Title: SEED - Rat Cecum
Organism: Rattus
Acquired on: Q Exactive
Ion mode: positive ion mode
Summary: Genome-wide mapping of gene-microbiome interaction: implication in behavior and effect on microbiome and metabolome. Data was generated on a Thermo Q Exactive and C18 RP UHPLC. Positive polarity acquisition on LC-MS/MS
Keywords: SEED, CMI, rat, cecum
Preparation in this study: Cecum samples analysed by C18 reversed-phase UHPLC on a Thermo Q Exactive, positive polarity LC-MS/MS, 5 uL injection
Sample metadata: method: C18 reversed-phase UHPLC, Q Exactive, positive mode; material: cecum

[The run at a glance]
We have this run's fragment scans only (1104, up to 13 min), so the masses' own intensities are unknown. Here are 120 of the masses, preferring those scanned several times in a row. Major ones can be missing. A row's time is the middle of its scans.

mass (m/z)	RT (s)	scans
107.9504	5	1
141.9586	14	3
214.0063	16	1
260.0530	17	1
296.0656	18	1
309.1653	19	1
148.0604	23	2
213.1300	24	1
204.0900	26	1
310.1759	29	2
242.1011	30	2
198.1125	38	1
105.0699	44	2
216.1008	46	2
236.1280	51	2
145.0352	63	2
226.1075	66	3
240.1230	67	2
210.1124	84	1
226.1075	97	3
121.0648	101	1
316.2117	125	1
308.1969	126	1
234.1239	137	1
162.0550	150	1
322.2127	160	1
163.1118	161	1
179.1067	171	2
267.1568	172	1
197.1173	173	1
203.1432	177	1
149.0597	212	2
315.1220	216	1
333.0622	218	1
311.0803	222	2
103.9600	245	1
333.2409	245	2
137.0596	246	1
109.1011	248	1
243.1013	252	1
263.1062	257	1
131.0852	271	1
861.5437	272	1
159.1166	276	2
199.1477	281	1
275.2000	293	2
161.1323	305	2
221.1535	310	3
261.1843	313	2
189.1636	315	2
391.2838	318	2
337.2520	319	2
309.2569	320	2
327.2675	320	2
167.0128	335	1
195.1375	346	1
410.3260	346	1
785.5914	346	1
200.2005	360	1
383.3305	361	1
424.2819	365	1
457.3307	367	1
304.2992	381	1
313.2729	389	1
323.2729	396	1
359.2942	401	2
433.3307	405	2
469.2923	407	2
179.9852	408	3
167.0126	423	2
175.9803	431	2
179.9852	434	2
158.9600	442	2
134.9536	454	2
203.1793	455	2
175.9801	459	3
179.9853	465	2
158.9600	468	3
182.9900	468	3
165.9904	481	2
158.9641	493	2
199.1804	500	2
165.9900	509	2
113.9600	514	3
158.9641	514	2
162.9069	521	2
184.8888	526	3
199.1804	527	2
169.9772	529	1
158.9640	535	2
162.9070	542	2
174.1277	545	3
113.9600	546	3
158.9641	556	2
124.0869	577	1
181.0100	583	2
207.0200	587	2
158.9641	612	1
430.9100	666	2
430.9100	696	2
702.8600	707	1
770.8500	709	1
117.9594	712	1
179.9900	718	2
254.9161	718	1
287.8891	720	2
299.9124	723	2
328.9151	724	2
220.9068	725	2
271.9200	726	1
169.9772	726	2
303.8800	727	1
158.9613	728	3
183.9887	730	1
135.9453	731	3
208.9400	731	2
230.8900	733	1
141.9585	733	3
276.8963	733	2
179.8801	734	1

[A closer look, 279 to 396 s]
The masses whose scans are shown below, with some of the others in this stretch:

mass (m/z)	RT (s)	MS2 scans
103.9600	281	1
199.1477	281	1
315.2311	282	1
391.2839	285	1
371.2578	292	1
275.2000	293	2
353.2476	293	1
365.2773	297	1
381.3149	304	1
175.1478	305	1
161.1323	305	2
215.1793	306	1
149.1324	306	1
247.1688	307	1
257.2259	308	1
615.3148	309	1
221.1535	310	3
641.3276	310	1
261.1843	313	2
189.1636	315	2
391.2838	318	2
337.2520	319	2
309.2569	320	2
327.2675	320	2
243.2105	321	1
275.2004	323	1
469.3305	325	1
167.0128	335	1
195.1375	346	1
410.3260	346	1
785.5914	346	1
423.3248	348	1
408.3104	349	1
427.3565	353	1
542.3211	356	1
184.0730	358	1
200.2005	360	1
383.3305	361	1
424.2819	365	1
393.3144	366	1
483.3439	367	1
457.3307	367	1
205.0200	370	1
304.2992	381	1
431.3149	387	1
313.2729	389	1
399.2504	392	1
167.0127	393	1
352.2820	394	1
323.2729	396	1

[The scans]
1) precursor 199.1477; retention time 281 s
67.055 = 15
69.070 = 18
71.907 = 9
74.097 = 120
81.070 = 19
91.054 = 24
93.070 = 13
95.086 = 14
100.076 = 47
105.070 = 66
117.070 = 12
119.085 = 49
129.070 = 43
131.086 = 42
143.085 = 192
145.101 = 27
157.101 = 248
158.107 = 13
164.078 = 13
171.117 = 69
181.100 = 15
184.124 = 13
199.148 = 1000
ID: The ion is C15H19+.
Annotated peaks: 67.055 C5H7+ (loss of C10H12) | 69.070 C5H9+ (loss of C10H10) | 81.070 C6H9+ (loss of C9H10) | 91.054 C7H7+ (loss of C8H12) | 93.070 C7H9+ (loss of C8H10) | 95.086 C7H11+ (loss of C8H8) | 105.070 C8H9+ (loss of C7H10) | 117.070 C9H9+ (loss of C6H10) | 119.085 C9H11+ (loss of C6H8) | 129.070 C10H9+ (loss of C5H10) | 131.086 C10H11+ (loss of C5H8) | 143.085 C11H11+ (loss of C4H8) | 145.101 C11H13+ (loss of C4H6) | 157.101 C12H13+ (loss of C3H6) | 171.117 C13H15+ (loss of C2H4) | 199.148 precursor

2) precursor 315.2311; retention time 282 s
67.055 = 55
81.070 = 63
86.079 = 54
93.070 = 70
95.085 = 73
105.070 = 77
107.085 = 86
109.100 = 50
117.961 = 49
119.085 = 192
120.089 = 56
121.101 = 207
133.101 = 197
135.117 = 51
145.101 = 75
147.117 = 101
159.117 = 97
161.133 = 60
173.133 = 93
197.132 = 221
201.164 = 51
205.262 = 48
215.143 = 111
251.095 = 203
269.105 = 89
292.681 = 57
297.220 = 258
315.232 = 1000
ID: The ion is C21H31O2+.
Annotated peaks: 67.055 C5H7+ | 81.070 C6H9+ | 93.070 C7H9+ | 95.085 C7H11+ | 105.070 C8H9+ | 107.085 C8H11+ | 109.100 C8H13+ | 119.085 C9H11+ (loss of C12H20O2) | 121.101 C9H13+ (loss of C12H18O2) | 133.101 C10H13+ (loss of C11H18O2) | 135.117 C10H15+ (loss of C11H16O2) | 145.101 C11H13+ (loss of C10H18O2) | 147.117 C11H15+ (loss of C10H16O2) | 159.117 C12H15+ (loss of C9H16O2) | 161.133 C12H17+ (loss of C9H14O2) | 173.133 C13H17+ (loss of C8H14O2) | 197.132 C15H17+ (loss of C6H14O2) | 201.164 C15H21+ (loss of C6H10O2) | 215.143 C15H19O+ (loss of C6H12O) | 297.220 C21H29O+ (loss of H2O) | 315.232 precursor

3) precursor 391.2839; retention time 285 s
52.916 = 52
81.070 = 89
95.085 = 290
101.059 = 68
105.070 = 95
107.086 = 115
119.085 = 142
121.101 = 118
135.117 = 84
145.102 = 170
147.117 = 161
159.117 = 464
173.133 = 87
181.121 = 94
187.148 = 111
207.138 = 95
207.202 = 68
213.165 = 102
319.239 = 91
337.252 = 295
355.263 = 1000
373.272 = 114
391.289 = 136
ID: The ion is C24H39O4+. Class: Steroids and steroid derivatives.
Annotated peaks: 81.070 C6H9+ | 95.085 C7H11+ | 101.059 C5H9O2+ | 105.070 C8H9+ | 107.086 C8H11+ | 119.085 C9H11+ | 121.101 C9H13+ | 135.117 C10H15+ | 145.102 C11H13+ | 147.117 C11H15+ | 159.117 C12H15+ | 173.133 C13H17+ | 181.121 C11H17O2+ | 187.148 C14H19+ | 207.138 C13H19O2+ (loss of C11H20O2) | 337.252 C24H33O+ (loss of 3 H2O) | 355.263 C24H35O2+ (loss of 2 H2O) | 373.272 C24H37O3+ (loss of H2O)

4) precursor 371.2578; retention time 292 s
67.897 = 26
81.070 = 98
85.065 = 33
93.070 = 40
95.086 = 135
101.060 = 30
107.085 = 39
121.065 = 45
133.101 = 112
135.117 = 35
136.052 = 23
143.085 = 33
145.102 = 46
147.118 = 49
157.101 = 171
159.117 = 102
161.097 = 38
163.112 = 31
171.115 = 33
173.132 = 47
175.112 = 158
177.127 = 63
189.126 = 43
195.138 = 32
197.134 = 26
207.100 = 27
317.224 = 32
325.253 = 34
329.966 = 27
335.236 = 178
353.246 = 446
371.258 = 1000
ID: The ion is C24H35O3+.
Annotated peaks: 81.070 C6H9+ | 85.065 C5H9O+ | 93.070 C7H9+ | 95.086 C7H11+ | 101.060 C5H9O2+ | 107.085 C8H11+ | 121.065 C8H9O+ | 133.101 C10H13+ | 135.117 C10H15+ | 143.085 C11H11+ | 145.102 C11H13+ | 147.118 C11H15+ | 157.101 C12H13+ | 159.117 C12H15+ | 161.097 C11H13O+ | 163.112 C11H15O+ | 173.132 C13H17+ (loss of C11H18O3) | 175.112 C12H15O+ (loss of C12H20O2) | 177.127 C12H17O+ (loss of C12H18O2) | 195.138 C12H19O2+ (loss of C12H16O) | 325.253 C23H33O+ (loss of CH2O2) | 335.236 C24H31O+ (loss of 2 H2O) | 353.246 C24H33O2+ (loss of H2O) | 371.258 precursor
Possible structures for C24H34O3 [M+H]+ (probability): 5% CC(CCC(=O)O)C1CCC2C3C(=O)C=C4C=CCCC4(C)C3CCC12C (in silico) | 5% 3-Oxo-5beta-chola-7,9(11)-dien-24-oic Acid, CC(CCC(=O)O)C1CCC2C3=CCC4CC(=O)CCC4(C)C3=CCC21C | 90% other

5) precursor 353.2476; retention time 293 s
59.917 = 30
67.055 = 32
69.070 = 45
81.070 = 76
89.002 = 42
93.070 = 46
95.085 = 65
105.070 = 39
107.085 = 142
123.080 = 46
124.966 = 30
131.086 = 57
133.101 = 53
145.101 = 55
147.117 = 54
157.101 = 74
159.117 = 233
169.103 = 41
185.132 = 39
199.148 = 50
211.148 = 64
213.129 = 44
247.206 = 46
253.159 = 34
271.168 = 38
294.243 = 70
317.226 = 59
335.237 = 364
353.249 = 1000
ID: Tentative composition C24H33O2+.
Annotated peaks: 67.055 C5H7+ | 69.070 C5H9+ | 81.070 C6H9+ | 93.070 C7H9+ | 95.085 C7H11+ | 105.070 C8H9+ | 107.085 C8H11+ | 123.080 C8H11O+ | 131.086 C10H11+ | 133.101 C10H13+ | 145.101 C11H13+ | 147.117 C11H15+ | 157.101 C12H13+ (loss of C12H20O2) | 159.117 C12H15+ (loss of C12H18O2) | 185.132 C14H17+ (loss of C10H16O2) | 199.148 C15H19+ (loss of C9H14O2) | 211.148 C16H19+ (loss of C8H14O2) | 247.206 C17H27O+ (loss of C7H6O) | 253.159 C18H21O+ (loss of C6H12O) | 271.168 C18H23O2+ (loss of C6H10) | 317.226 C24H29+ (loss of 2 H2O) | 335.237 C24H31O+ (loss of H2O) | 353.249 precursor

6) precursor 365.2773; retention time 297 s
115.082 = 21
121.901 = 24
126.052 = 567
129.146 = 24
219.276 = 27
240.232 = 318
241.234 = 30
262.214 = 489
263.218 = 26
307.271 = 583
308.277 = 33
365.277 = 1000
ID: Lauramidopropyl betaine, CCCCCCCCCCCC(=O)NCCC[N+](C)(C)CC(=O)[O-] or a close isomer (C19H38N2O3, [M+Na]+). Class: Carboxylic acids and derivatives.
Annotated peaks: 126.052 C4H9NNaO2+ | 240.232 C15H30NO+ (loss of C4H8NNaO2) | 262.214 C15H29NNaO+ (loss of C4H9NO2) | 307.271 C17H36N2NaO+ (loss of C2H2O2) | 365.277 precursor

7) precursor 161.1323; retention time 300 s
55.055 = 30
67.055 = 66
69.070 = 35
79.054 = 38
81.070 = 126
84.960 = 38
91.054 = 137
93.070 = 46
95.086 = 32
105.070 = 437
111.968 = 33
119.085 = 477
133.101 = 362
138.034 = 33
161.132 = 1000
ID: The ion is C12H17+.
Annotated peaks: 55.055 C4H7+ (loss of C8H10) | 67.055 C5H7+ (loss of C7H10) | 69.070 C5H9+ (loss of C7H8) | 79.054 C6H7+ (loss of C6H10) | 81.070 C6H9+ (loss of C6H8) | 91.054 C7H7+ (loss of C5H10) | 93.070 C7H9+ (loss of C5H8) | 95.086 C7H11+ (loss of C5H6) | 105.070 C8H9+ (loss of C4H8) | 119.085 C9H11+ (loss of C3H6) | 133.101 C10H13+ (loss of C2H4) | 161.132 precursor

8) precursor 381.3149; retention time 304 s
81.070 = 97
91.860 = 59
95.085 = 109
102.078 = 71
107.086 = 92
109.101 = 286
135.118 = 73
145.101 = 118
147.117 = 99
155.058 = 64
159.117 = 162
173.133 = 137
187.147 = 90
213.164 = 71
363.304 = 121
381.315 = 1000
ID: The ion is C27H41O+. Class: Steroids and steroid derivatives.
Annotated peaks: 81.070 C6H9+ | 95.085 C7H11+ | 107.086 C8H11+ | 109.101 C8H13+ | 135.118 C10H15+ | 145.101 C11H13+ | 147.117 C11H15+ | 159.117 C12H15+ | 173.133 C13H17+ | 187.147 C14H19+ (loss of C13H22O) | 213.164 C16H21+ (loss of C11H20O) | 363.304 C27H39+ (loss of H2O) | 381.315 precursor

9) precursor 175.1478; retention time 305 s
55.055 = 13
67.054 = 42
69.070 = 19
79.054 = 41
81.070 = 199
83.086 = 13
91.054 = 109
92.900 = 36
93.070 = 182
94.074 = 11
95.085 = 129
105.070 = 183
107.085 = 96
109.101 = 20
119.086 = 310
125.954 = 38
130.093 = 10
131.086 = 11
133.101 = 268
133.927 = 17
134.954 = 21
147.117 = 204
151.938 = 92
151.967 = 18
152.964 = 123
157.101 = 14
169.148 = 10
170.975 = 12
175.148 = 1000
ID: The ion is C13H19+.
Annotated peaks: 55.055 C4H7+ (loss of C9H12) | 67.054 C5H7+ (loss of C8H12) | 69.070 C5H9+ (loss of C8H10) | 79.054 C6H7+ (loss of C7H12) | 81.070 C6H9+ (loss of C7H10) | 83.086 C6H11+ (loss of C7H8) | 91.054 C7H7+ (loss of C6H12) | 93.070 C7H9+ (loss of C6H10) | 95.085 C7H11+ (loss of C6H8) | 105.070 C8H9+ (loss of C5H10) | 107.085 C8H11+ (loss of C5H8) | 109.101 C8H13+ (loss of C5H6) | 119.086 C9H11+ (loss of C4H8) | 133.101 C10H13+ (loss of C3H6) | 147.117 C11H15+ (loss of C2H4) | 175.148 precursor

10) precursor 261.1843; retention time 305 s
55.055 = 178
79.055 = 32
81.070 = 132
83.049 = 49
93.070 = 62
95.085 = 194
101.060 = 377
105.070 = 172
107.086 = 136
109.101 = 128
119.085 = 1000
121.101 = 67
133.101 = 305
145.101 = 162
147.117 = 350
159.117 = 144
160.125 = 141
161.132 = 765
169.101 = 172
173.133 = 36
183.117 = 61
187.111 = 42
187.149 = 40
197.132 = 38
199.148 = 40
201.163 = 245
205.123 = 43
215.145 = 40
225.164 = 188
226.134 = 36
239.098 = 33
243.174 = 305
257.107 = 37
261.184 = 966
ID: The ion is C17H25O2+.
Annotated peaks: 55.055 C4H7+ | 81.070 C6H9+ (loss of C11H16O2) | 83.049 C5H7O+ (loss of C12H18O) | 93.070 C7H9+ (loss of C10H16O2) | 95.085 C7H11+ (loss of C10H14O2) | 101.060 C5H9O2+ (loss of C12H16) | 105.070 C8H9+ (loss of C9H16O2) | 107.086 C8H11+ (loss of C9H14O2) | 109.101 C8H13+ (loss of C9H12O2) | 119.085 C9H11+ (loss of C8H14O2) | 121.101 C9H13+ (loss of C8H12O2) | 133.101 C10H13+ (loss of C7H12O2) | 145.101 C11H13+ (loss of C6H12O2) | 147.117 C11H15+ (loss of C6H10O2) | 159.117 C12H15+ (loss of C5H10O2) | 160.125 C12H16+• | 161.132 C12H17+ (loss of C5H8O2) | 183.117 C14H15+ | 199.148 C15H19+ (loss of C2H6O2) | 201.163 C15H21+ (loss of C2H4O2) | 205.123 C13H17O2+ (loss of C4H8) | 225.164 C17H21+ (loss of 2 H2O) | 243.174 C17H23O+ (loss of H2O) | 261.184 precursor

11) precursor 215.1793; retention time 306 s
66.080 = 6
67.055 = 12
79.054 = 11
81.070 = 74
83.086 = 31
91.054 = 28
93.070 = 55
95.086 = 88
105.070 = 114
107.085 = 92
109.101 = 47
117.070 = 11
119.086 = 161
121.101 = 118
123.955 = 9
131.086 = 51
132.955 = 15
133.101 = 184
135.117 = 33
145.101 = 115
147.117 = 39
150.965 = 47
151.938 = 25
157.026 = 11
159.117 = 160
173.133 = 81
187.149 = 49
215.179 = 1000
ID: The ion is C16H23+.
Annotated peaks: 67.055 C5H7+ (loss of C11H16) | 79.054 C6H7+ (loss of C10H16) | 81.070 C6H9+ (loss of C10H14) | 83.086 C6H11+ (loss of C10H12) | 91.054 C7H7+ (loss of C9H16) | 93.070 C7H9+ (loss of C9H14) | 95.086 C7H11+ (loss of C9H12) | 105.070 C8H9+ (loss of C8H14) | 107.085 C8H11+ (loss of C8H12) | 109.101 C8H13+ (loss of C8H10) | 117.070 C9H9+ (loss of C7H14) | 119.086 C9H11+ (loss of C7H12) | 121.101 C9H13+ (loss of C7H10) | 131.086 C10H11+ (loss of C6H12) | 133.101 C10H13+ (loss of C6H10) | 135.117 C10H15+ (loss of C6H8) | 145.101 C11H13+ (loss of C5H10) | 147.117 C11H15+ (loss of C5H8) | 159.117 C12H15+ (loss of C4H8) | 173.133 C13H17+ (loss of C3H6) | 187.149 C14H19+ (loss of C2H4) | 215.179 precursor

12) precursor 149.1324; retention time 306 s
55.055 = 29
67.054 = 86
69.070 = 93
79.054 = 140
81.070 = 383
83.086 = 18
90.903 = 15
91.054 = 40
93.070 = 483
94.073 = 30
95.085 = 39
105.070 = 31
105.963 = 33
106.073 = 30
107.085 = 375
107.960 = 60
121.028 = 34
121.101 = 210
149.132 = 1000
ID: The ion is C11H17+.
Annotated peaks: 55.055 C4H7+ (loss of C7H10) | 67.054 C5H7+ (loss of C6H10) | 69.070 C5H9+ (loss of C6H8) | 79.054 C6H7+ (loss of C5H10) | 81.070 C6H9+ (loss of C5H8) | 91.054 C7H7+ (loss of C4H10) | 93.070 C7H9+ (loss of C4H8) | 95.085 C7H11+ (loss of C4H6) | 105.070 C8H9+ (loss of C3H8) | 107.085 C8H11+ (loss of C3H6) | 121.101 C9H13+ (loss of C2H4) | 149.132 precursor

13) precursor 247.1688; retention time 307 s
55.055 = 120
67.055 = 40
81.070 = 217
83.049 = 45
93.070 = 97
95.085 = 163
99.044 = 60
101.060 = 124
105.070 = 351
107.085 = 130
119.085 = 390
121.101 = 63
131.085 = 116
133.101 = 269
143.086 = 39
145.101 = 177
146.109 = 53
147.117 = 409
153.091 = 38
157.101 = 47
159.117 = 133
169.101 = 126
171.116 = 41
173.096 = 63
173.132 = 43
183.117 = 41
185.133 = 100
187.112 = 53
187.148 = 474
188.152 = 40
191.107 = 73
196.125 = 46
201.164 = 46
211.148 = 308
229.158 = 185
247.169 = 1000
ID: The ion is C16H23O2+.
Annotated peaks: 55.055 C4H7+ (loss of C12H16O2) | 67.055 C5H7+ (loss of C11H16O2) | 81.070 C6H9+ (loss of C10H14O2) | 83.049 C5H7O+ (loss of C11H16O) | 93.070 C7H9+ (loss of C9H14O2) | 95.085 C7H11+ (loss of C9H12O2) | 99.044 C5H7O2+ (loss of C11H16) | 101.060 C5H9O2+ (loss of C11H14) | 105.070 C8H9+ (loss of C8H14O2) | 107.085 C8H11+ (loss of C8H12O2) | 119.085 C9H11+ (loss of C7H12O2) | 121.101 C9H13+ (loss of C7H10O2) | 131.085 C10H11+ (loss of C6H12O2) | 133.101 C10H13+ (loss of C6H10O2) | 143.086 C11H11+ (loss of C5H12O2) | 145.101 C11H13+ (loss of C5H10O2) | 146.109 C11H14+• | 147.117 C11H15+ (loss of C5H8O2) | 153.091 C9H13O2+ (loss of C7H10) | 157.101 C12H13+ (loss of C4H10O2) | 159.117 C12H15+ (loss of C4H8O2) | 169.101 C13H13+ | 171.116 C13H15+ (loss of C3H8O2) | 173.096 C12H13O+ (loss of C4H10O) | 173.132 C13H17+ (loss of C3H6O2) | 183.117 C14H15+ | 185.133 C14H17+ (loss of C2H6O2) | 187.112 C13H15O+ (loss of C3H8O) | 187.148 C14H19+ (loss of C2H4O2) | 191.107 C12H15O2+ (loss of C4H8) | 201.164 C15H21+ (loss of CH2O2) | 211.148 C16H19+ (loss of 2 H2O) | 229.158 C16H21O+ (loss of H2O) | 247.169 precursor

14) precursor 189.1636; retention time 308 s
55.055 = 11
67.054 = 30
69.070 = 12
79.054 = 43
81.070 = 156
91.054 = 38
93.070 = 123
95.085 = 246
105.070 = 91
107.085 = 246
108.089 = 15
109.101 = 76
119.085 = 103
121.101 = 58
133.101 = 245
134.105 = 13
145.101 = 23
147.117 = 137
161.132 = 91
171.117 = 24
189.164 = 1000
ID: The ion is C14H21+.
Annotated peaks: 55.055 C4H7+ (loss of C10H14) | 67.054 C5H7+ (loss of C9H14) | 69.070 C5H9+ (loss of C9H12) | 79.054 C6H7+ (loss of C8H14) | 81.070 C6H9+ (loss of C8H12) | 91.054 C7H7+ (loss of C7H14) | 93.070 C7H9+ (loss of C7H12) | 95.085 C7H11+ (loss of C7H10) | 105.070 C8H9+ (loss of C6H12) | 107.085 C8H11+ (loss of C6H10) | 109.101 C8H13+ (loss of C6H8) | 119.085 C9H11+ (loss of C5H10) | 121.101 C9H13+ (loss of C5H8) | 133.101 C10H13+ (loss of C4H8) | 145.101 C11H13+ (loss of C3H8) | 147.117 C11H15+ (loss of C3H6) | 161.132 C12H17+ (loss of C2H4) | 189.164 precursor

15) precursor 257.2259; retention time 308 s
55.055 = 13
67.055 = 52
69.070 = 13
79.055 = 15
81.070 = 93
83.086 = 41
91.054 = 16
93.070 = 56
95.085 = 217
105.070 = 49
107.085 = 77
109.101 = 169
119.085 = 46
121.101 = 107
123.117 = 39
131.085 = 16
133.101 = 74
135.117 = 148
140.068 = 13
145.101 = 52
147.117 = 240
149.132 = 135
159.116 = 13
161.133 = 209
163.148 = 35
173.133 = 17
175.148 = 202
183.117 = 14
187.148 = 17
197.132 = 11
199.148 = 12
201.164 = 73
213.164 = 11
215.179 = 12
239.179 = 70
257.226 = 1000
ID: The ion is C19H29+. Class: Steroids and steroid derivatives.
Annotated peaks: 55.055 C4H7+ | 67.055 C5H7+ (loss of C14H22) | 69.070 C5H9+ (loss of C14H20) | 79.055 C6H7+ (loss of C13H22) | 81.070 C6H9+ (loss of C13H20) | 83.086 C6H11+ (loss of C13H18) | 91.054 C7H7+ (loss of C12H22) | 93.070 C7H9+ (loss of C12H20) | 95.085 C7H11+ (loss of C12H18) | 105.070 C8H9+ (loss of C11H20) | 107.085 C8H11+ (loss of C11H18) | 109.101 C8H13+ (loss of C11H16) | 119.085 C9H11+ (loss of C10H18) | 121.101 C9H13+ (loss of C10H16) | 123.117 C9H15+ (loss of C10H14) | 131.085 C10H11+ (loss of C9H18) | 133.101 C10H13+ (loss of C9H16) | 135.117 C10H15+ (loss of C9H14) | 145.101 C11H13+ (loss of C8H16) | 147.117 C11H15+ (loss of C8H14) | 149.132 C11H17+ (loss of C8H12) | 159.116 C12H15+ (loss of C7H14) | 161.133 C12H17+ (loss of C7H12) | 163.148 C12H19+ (loss of C7H10) | 173.133 C13H17+ (loss of C6H12) | 175.148 C13H19+ (loss of C6H10) | 187.148 C14H19+ (loss of C5H10) | 199.148 C15H19+ (loss of C4H10) | 201.164 C15H21+ (loss of C4H8) | 213.164 C16H21+ (loss of C3H8) | 215.179 C16H23+ (loss of C3H6) | 257.226 precursor
Possible structures (probability): 14% Androstane-3,17-diol, CC12CCC3C(CCC4CC(O)CCC43C)C1CCC2O as [M+H-2H2O]+ | 9% CC12CCCC1C1CC=C3CC(O)CCC3(C)C1CC2 as [M+H-H2O]+ | 9% CC12CCCC=C1CCC1C2CCC2(C)C(O)CCC12 as [M+H-H2O]+ | 68% other

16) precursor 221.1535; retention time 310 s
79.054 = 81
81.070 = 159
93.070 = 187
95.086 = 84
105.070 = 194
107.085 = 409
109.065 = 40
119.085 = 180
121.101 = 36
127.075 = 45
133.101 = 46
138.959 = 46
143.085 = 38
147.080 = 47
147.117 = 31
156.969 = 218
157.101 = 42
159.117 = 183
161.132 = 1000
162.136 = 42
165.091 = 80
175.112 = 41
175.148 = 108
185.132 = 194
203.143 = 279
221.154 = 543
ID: The ion is C14H21O2+.
Annotated peaks: 79.054 C6H7+ (loss of C8H14O2) | 81.070 C6H9+ (loss of C8H12O2) | 93.070 C7H9+ (loss of C7H12O2) | 95.086 C7H11+ (loss of C7H10O2) | 105.070 C8H9+ (loss of C6H12O2) | 107.085 C8H11+ (loss of C6H10O2) | 109.065 C7H9O+ (loss of C7H12O) | 119.085 C9H11+ (loss of C5H10O2) | 127.075 C7H11O2+ (loss of C7H10) | 133.101 C10H13+ (loss of C4H8O2) | 147.080 C10H11O+ (loss of C4H10O) | 157.101 C12H13+ | 159.117 C12H15+ (loss of C2H6O2) | 161.132 C12H17+ (loss of C2H4O2) | 165.091 C10H13O2+ (loss of C4H8) | 175.112 C12H15O+ (loss of C2H6O) | 175.148 C13H19+ (loss of CH2O2) | 185.132 C14H17+ (loss of 2 H2O) | 203.143 C14H19O+ (loss of H2O) | 221.154 precursor

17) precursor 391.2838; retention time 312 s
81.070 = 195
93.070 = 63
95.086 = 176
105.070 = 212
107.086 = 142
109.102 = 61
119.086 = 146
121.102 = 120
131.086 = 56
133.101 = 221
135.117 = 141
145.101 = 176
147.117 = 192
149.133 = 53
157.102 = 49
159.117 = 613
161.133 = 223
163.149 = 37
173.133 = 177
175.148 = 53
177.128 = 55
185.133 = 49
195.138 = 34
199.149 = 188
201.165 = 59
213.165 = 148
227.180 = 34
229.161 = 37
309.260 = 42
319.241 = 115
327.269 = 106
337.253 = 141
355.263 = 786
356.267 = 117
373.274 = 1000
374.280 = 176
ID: The ion is C24H39O4+. Class: Steroids and steroid derivatives.
Annotated peaks: 81.070 C6H9+ | 93.070 C7H9+ | 95.086 C7H11+ | 105.070 C8H9+ | 107.086 C8H11+ | 109.102 C8H13+ | 119.086 C9H11+ | 121.102 C9H13+ | 131.086 C10H11+ | 133.101 C10H13+ | 135.117 C10H15+ | 145.101 C11H13+ | 147.117 C11H15+ | 149.133 C11H17+ | 157.102 C12H13+ | 159.117 C12H15+ | 161.133 C12H17+ | 173.133 C13H17+ | 175.148 C13H19+ | 177.128 C12H17O+ | 185.133 C14H17+ | 213.165 C16H21+ (loss of C8H18O4) | 319.241 C24H31+ | 327.269 C23H35O+ (loss of CH2O2 + H2O) | 337.253 C24H33O+ (loss of 3 H2O) | 355.263 C24H35O2+ (loss of 2 H2O) | 373.274 C24H37O3+ (loss of H2O)

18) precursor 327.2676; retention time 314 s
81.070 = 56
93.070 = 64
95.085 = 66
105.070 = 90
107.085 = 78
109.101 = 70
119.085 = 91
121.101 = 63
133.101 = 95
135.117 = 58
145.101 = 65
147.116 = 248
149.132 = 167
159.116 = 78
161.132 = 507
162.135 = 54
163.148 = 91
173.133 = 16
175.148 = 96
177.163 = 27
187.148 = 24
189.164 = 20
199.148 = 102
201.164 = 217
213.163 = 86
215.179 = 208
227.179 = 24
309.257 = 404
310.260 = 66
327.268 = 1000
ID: The ion is C23H35O+. Class: Steroids and steroid derivatives.
Annotated peaks: 81.070 C6H9+ | 93.070 C7H9+ | 95.085 C7H11+ | 105.070 C8H9+ | 107.085 C8H11+ | 109.101 C8H13+ | 119.085 C9H11+ | 121.101 C9H13+ | 133.101 C10H13+ (loss of C13H22O) | 135.117 C10H15+ (loss of C13H20O) | 145.101 C11H13+ (loss of C12H22O) | 147.116 C11H15+ (loss of C12H20O) | 149.132 C11H17+ (loss of C12H18O) | 159.116 C12H15+ (loss of C11H20O) | 161.132 C12H17+ (loss of C11H18O) | 163.148 C12H19+ (loss of C11H16O) | 175.148 C13H19+ (loss of C10H16O) | 177.163 C13H21+ (loss of C10H14O) | 187.148 C14H19+ (loss of C9H16O) | 199.148 C15H19+ (loss of C8H16O) | 201.164 C15H21+ (loss of C8H14O) | 213.163 C16H21+ (loss of C7H14O) | 215.179 C16H23+ (loss of C7H12O) | 227.179 C17H23+ (loss of C6H12O) | 309.257 C23H33+ (loss of H2O) | 327.268 precursor
Possible structures for C23H34O [M+H]+ (probability): 7% C=C1C=CCC23CCC4C(CCC5CC(O)CCC54C)C2CCC13 | 6% C#CC(C)C1CCC2C3CC=C4CC(O)CCC4(C)C3CCC12C | 3% CC1CC(O)CC2CCC3=C4CCC5CCCCC5C4=CCC3C12 | 84% other

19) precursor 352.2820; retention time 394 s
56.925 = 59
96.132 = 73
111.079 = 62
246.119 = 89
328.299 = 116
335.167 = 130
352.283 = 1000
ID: The ion is C19H39NNaO3+. Another ion of the same compound would help confirm this.

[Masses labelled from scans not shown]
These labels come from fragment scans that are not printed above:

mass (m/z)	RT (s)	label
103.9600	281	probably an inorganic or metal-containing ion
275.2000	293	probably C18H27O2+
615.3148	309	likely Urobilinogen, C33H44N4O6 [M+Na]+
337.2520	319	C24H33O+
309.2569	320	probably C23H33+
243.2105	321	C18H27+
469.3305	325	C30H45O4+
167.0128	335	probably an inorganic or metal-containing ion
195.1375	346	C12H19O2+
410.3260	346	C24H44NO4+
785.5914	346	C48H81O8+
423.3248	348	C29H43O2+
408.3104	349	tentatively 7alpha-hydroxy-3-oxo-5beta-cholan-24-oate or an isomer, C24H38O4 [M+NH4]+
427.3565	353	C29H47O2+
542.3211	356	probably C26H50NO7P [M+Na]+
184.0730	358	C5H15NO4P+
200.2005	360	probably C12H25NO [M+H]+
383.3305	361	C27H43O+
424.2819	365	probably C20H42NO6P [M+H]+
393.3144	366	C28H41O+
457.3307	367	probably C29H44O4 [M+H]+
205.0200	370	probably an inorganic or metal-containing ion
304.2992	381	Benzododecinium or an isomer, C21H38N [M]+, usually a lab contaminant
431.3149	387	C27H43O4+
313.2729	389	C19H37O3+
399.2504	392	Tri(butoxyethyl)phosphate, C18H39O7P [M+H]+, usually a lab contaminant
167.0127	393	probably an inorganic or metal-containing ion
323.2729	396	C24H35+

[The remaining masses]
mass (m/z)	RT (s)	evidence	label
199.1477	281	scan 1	C15H19+
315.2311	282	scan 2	C21H31O2+
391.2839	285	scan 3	C24H39O4+
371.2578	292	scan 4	C24H35O3+
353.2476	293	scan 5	tentatively C24H33O2+
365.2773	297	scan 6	Lauramidopropyl betaine or an isomer, C19H38N2O3 [M+Na]+, usually a lab contaminant
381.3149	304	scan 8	C27H41O+
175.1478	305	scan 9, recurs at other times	C13H19+ (perhaps background, or a peak's tail)
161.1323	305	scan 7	C12H17+
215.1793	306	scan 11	C16H23+
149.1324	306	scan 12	C11H17+
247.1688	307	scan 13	C16H23O2+
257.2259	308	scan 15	C19H29+
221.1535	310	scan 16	C14H21O2+
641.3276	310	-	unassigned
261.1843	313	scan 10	C17H25O2+
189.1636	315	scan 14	C14H21+
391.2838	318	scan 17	C24H39O4+
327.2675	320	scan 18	C23H35O+
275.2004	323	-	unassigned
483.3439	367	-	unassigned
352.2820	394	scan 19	probably C19H39NNaO3+